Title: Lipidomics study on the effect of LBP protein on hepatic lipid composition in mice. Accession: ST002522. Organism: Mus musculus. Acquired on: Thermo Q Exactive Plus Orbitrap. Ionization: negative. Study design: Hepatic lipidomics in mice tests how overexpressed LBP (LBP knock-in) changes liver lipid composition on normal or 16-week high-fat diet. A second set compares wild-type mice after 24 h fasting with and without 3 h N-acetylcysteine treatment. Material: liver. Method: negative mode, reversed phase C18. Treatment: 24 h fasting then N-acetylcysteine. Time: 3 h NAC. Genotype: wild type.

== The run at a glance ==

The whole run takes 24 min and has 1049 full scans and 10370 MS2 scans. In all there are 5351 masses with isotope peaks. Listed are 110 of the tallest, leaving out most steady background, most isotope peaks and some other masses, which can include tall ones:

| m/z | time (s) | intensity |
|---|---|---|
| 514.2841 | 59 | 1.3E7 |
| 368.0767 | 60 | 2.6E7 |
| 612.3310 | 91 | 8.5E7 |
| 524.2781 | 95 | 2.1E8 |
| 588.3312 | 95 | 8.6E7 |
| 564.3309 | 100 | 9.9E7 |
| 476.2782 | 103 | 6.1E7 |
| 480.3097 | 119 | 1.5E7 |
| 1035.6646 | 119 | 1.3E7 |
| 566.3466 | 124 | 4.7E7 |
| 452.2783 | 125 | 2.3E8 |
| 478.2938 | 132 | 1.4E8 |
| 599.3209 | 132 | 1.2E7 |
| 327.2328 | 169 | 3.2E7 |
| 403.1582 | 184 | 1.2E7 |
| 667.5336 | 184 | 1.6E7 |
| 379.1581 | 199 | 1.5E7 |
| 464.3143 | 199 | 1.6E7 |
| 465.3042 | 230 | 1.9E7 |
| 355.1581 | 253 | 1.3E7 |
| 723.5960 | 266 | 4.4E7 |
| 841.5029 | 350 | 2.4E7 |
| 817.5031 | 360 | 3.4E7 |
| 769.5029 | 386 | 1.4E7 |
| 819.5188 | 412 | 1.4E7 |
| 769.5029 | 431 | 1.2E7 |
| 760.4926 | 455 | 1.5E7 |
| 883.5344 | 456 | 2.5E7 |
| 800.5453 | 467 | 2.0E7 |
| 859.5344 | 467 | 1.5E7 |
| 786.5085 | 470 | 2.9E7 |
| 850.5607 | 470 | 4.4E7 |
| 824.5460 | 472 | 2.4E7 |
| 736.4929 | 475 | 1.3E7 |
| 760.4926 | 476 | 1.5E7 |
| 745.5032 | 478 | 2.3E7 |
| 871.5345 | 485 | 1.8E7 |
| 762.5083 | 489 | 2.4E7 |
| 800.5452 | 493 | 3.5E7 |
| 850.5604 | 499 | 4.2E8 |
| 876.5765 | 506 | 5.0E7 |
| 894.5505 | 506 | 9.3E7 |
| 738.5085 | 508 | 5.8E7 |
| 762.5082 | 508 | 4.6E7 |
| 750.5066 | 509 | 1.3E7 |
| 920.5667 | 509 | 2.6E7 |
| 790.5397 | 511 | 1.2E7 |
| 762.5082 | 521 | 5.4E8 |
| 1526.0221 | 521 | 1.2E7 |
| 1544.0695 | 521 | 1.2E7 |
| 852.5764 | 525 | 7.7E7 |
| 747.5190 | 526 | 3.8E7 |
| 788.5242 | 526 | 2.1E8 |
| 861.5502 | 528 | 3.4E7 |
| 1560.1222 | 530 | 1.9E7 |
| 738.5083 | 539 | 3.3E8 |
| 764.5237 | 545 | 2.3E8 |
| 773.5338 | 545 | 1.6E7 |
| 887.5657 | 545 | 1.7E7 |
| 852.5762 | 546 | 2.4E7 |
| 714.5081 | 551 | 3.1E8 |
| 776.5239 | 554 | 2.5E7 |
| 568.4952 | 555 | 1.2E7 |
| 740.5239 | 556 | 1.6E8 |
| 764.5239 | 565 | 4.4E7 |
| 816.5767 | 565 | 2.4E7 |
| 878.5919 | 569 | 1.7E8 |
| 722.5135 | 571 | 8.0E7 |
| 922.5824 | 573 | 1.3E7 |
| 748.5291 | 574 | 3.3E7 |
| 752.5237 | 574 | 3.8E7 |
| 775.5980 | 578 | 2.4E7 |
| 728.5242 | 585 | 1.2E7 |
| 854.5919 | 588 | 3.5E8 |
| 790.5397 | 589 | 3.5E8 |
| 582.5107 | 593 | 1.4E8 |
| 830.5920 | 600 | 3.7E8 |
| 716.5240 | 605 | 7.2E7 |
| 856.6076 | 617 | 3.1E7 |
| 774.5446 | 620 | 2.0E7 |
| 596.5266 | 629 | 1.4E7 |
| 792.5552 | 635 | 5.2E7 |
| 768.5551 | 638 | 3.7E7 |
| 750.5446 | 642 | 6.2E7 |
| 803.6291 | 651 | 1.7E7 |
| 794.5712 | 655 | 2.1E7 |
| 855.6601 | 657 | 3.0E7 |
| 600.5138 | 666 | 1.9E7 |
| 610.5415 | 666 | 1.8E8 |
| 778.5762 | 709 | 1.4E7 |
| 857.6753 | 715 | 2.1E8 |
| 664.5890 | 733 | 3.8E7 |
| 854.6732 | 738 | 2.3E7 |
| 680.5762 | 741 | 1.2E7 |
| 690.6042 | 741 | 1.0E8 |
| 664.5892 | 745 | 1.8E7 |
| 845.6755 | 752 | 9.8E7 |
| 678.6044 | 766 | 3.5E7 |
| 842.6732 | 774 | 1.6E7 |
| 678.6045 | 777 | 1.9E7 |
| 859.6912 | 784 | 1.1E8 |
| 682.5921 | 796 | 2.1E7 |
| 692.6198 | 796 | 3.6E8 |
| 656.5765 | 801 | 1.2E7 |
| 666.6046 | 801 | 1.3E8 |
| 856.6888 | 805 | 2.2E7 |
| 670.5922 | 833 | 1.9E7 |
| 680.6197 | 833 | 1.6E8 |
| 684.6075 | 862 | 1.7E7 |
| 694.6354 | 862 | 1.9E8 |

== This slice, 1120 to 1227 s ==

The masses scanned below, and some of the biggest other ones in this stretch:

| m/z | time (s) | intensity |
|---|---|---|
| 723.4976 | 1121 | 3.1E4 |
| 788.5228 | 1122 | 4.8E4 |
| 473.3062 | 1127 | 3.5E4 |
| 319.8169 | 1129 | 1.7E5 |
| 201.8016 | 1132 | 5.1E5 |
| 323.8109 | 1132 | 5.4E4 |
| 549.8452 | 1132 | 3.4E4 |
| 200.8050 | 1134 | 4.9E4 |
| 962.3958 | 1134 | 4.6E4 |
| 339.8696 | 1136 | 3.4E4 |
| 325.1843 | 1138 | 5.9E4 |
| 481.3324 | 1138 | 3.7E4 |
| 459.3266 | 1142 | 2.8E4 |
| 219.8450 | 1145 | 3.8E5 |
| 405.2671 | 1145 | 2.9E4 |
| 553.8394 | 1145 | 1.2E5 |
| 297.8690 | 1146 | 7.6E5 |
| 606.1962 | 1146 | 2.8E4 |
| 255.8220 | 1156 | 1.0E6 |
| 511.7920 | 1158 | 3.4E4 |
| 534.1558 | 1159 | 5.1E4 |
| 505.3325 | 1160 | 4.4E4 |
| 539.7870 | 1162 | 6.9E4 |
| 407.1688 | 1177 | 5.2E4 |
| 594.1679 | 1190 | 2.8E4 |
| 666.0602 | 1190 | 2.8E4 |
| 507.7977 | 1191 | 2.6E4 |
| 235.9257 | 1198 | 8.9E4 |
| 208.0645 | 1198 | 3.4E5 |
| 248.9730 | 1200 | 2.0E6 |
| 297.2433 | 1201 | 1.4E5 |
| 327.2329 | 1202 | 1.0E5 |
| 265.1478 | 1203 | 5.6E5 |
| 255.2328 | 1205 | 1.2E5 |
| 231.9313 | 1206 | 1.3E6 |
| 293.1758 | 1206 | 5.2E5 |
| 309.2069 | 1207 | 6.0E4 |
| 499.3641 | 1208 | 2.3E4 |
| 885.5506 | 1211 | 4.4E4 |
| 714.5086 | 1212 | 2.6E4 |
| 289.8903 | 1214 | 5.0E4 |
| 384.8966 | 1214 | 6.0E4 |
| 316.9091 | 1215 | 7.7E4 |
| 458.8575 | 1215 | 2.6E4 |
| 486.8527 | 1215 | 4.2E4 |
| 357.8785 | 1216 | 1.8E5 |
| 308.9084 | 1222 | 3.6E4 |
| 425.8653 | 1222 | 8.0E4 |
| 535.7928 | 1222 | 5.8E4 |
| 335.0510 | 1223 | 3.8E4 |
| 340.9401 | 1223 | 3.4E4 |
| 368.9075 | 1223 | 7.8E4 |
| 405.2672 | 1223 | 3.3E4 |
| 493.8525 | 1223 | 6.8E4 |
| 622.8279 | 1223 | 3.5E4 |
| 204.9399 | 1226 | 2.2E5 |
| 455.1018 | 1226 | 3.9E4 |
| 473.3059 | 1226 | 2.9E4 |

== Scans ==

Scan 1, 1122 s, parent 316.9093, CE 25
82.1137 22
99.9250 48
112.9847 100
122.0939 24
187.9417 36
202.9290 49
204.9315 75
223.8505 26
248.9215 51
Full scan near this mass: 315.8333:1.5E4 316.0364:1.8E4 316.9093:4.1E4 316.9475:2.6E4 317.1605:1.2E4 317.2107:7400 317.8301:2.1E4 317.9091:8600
Likely inorganic or metal-containing ion. (p = 0.80) The spectrum may be mixed.

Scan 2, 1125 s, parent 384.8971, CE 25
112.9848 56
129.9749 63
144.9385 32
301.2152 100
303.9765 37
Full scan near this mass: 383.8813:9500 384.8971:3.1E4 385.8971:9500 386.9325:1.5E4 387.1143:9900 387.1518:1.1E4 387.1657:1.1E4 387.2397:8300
Likely inorganic or metal-containing ion. (p = 0.65)

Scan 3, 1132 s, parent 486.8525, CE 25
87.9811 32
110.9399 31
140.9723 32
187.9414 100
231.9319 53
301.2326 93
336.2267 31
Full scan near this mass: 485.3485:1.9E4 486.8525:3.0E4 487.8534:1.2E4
Likely inorganic or metal-containing ion. (p = 0.80)

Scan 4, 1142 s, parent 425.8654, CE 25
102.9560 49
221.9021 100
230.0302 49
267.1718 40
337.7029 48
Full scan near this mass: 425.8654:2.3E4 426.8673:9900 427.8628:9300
Likely inorganic or metal-containing ion. (p = 0.65)

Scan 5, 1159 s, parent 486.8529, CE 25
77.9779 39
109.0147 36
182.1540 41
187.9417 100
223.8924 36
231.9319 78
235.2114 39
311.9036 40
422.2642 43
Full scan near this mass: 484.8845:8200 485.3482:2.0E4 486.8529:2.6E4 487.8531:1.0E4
Likely inorganic or metal-containing ion. This scan alone may not settle the call. (p = 0.78)

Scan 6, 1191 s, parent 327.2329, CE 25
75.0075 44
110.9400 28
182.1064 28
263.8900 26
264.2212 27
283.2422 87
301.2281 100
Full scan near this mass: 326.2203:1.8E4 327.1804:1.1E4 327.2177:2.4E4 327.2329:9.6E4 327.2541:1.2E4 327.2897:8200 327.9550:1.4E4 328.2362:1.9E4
Ion formula probably C22H31O2-. May be an in-source fragment.

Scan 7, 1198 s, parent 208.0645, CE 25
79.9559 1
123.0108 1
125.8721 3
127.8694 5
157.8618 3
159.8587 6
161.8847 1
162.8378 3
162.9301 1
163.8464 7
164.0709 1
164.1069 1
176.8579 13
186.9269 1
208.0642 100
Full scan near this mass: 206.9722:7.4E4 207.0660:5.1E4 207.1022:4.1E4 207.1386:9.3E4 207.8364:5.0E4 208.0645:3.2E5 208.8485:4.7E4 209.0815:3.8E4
Likely inorganic or metal-containing ion. (p = 0.80)

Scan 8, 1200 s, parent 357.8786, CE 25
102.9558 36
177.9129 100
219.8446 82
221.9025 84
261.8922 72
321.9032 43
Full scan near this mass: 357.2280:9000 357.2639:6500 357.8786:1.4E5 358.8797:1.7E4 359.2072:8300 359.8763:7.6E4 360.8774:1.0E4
Likely inorganic or metal-containing ion. (p = 0.80)

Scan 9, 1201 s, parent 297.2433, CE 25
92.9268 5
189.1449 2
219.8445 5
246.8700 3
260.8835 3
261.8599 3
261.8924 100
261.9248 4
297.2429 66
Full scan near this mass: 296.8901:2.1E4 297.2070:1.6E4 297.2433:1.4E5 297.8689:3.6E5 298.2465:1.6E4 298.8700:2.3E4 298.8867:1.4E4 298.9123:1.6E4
Ion formula probably C18H33O3-. This scan alone may not settle the call. Much of the strong signal is not assigned to this ion.

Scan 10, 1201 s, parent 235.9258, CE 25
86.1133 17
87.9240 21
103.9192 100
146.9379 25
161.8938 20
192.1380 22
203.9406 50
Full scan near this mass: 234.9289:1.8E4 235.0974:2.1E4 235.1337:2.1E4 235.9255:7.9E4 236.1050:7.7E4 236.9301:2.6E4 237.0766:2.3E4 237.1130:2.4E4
Likely inorganic or metal-containing ion. (p = 0.80)

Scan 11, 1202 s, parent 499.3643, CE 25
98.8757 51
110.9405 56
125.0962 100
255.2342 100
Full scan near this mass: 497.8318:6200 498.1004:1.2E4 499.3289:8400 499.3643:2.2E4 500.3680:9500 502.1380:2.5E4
Composition C28H51O7-; not identified further. This scan alone may not settle the call.

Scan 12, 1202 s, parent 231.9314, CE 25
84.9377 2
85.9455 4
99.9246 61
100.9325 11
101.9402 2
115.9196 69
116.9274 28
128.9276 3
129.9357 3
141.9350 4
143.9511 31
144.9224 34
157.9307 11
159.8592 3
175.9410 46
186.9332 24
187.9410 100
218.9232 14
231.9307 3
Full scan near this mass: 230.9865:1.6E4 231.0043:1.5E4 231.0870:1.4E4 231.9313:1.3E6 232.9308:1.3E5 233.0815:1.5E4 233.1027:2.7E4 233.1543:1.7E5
Likely inorganic or metal-containing ion. (p = 0.80)

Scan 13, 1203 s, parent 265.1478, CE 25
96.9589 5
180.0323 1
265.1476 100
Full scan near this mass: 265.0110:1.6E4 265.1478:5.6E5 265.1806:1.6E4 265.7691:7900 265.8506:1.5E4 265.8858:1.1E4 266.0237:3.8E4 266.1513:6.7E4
Ion formula probably C12H25O4S-. This scan alone may not settle the call.

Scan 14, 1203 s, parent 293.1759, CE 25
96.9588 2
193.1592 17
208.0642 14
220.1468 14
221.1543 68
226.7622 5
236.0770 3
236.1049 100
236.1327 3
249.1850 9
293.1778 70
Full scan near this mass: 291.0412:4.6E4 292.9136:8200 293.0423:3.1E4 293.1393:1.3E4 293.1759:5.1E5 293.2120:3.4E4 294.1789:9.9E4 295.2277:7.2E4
Ranked ion formulas (unconfirmed): C17H25O4- 0.93. If C17H25O4-: peaks explained: 249.1850 C16H25O2-, 221.1543 C14H21O2-, 193.1592 C13H21O-.

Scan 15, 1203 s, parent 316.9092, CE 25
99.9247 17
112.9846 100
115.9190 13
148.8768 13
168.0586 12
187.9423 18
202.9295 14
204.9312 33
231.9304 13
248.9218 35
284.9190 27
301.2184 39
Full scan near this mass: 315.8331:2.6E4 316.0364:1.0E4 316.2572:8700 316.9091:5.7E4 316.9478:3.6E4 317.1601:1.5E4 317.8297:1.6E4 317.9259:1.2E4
Likely inorganic or metal-containing ion. (p = 0.80) The spectrum may be mixed.

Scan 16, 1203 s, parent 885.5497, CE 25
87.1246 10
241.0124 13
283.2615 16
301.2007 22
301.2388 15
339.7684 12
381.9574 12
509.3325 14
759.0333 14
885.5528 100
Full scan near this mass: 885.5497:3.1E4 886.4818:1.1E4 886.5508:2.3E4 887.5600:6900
Ion formula probably C47H82O13P-.

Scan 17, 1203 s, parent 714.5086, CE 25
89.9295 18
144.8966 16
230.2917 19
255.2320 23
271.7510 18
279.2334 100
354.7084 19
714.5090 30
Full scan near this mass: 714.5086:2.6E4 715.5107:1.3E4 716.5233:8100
Likely the lipid PE 34:2 (C39H74NO8P, [M-H]-). (p = 0.80).
Assigned peaks: m/z 714.5090 precursor | m/z 279.2334 C18H31O2- | m/z 255.2320 C16H31O2-

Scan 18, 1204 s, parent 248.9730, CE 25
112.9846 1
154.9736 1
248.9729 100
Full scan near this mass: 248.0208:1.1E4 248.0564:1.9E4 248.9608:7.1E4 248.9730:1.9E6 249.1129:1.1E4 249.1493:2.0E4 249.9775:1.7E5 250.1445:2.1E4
Likely inorganic or metal-containing ion. This scan alone may not settle the call. (p = 0.78)

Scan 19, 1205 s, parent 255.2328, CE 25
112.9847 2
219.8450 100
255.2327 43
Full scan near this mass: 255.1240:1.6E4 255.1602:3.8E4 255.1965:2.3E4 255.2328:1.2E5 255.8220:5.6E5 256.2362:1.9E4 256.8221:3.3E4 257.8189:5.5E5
Ion formula probably C16H31O2-. May be an in-source fragment. Much of the strong signal is not assigned to this ion.

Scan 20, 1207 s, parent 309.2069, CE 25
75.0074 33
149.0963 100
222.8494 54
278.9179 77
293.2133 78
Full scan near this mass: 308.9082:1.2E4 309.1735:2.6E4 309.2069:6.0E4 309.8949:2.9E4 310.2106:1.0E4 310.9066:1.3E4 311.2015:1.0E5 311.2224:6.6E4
Ion formula probably C18H29O4-. This scan alone may not settle the call.

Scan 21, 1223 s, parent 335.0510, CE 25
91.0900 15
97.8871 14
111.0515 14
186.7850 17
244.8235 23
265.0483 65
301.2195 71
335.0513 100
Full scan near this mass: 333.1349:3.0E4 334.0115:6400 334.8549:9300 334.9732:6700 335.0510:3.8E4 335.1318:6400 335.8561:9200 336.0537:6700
Composition C15H9F6O2-; not identified further. This scan alone may not settle the call.

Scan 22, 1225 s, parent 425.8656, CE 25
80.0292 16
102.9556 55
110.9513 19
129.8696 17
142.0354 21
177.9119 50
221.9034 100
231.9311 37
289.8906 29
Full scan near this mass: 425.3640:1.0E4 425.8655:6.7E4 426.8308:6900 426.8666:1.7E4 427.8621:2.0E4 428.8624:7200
Likely inorganic or metal-containing ion. (p = 0.80)

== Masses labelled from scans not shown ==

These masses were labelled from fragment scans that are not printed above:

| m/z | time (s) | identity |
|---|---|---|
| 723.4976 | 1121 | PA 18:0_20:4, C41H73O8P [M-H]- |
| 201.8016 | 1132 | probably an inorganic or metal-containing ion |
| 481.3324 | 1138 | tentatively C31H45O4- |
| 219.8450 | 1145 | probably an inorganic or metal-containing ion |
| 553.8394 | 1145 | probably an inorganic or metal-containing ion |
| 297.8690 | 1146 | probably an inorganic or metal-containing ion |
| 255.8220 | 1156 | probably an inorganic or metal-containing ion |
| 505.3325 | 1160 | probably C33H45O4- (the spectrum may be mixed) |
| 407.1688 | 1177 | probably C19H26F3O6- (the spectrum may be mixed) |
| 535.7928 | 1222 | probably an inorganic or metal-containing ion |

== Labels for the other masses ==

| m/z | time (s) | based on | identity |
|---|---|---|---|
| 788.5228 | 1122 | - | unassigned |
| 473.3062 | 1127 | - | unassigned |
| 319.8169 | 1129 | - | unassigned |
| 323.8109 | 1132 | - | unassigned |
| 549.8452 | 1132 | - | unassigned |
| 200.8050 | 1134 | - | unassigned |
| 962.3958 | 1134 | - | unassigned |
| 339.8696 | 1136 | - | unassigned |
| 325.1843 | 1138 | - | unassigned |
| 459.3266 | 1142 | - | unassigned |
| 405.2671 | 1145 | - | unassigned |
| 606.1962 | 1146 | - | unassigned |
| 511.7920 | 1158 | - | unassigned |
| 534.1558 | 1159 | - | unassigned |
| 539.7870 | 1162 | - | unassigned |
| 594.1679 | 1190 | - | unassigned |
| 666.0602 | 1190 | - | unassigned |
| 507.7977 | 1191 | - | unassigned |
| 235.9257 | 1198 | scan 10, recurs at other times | probably an inorganic or metal-containing ion (perhaps background, or a peak's tail) |
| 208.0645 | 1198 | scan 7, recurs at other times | probably an inorganic or metal-containing ion (perhaps background, or a peak's tail) |
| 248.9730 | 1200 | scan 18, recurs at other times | probably an inorganic or metal-containing ion (perhaps background, or a peak's tail) |
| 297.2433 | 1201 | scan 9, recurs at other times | tentatively C18H33O3- (the spectrum may be mixed) (perhaps background, or a peak's tail) |
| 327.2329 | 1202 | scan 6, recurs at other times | tentatively C22H31O2- (perhaps background, or a peak's tail) |
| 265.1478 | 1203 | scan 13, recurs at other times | tentatively C12H25O4S- (perhaps background, or a peak's tail) |
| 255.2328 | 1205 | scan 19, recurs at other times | tentatively C16H31O2- (the spectrum may be mixed) (perhaps background, or a peak's tail) |
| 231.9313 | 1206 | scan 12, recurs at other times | probably an inorganic or metal-containing ion (perhaps background, or a peak's tail) |
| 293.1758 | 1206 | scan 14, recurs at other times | unassigned (perhaps background, or a peak's tail) |
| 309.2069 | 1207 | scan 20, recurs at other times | tentatively C18H29O4- (perhaps background, or a peak's tail) |
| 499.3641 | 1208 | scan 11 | probably C28H51O7- |
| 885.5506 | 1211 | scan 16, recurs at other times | tentatively C47H82O13P- (perhaps background, or a peak's tail) |
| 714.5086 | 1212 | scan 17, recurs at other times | likely PE 34:2, C39H74NO8P [M-H]- (perhaps background, or a peak's tail) |
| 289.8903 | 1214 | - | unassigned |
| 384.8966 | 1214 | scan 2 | probably an inorganic or metal-containing ion |
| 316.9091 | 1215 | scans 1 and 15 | probably an inorganic or metal-containing ion |
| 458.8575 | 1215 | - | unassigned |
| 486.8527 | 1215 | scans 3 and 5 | probably an inorganic or metal-containing ion |
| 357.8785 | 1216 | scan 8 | probably an inorganic or metal-containing ion |
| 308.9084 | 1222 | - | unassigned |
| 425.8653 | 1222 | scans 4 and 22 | probably an inorganic or metal-containing ion |
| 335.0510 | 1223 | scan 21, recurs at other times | probably C15H9F6O2- (perhaps background, or a peak's tail) |
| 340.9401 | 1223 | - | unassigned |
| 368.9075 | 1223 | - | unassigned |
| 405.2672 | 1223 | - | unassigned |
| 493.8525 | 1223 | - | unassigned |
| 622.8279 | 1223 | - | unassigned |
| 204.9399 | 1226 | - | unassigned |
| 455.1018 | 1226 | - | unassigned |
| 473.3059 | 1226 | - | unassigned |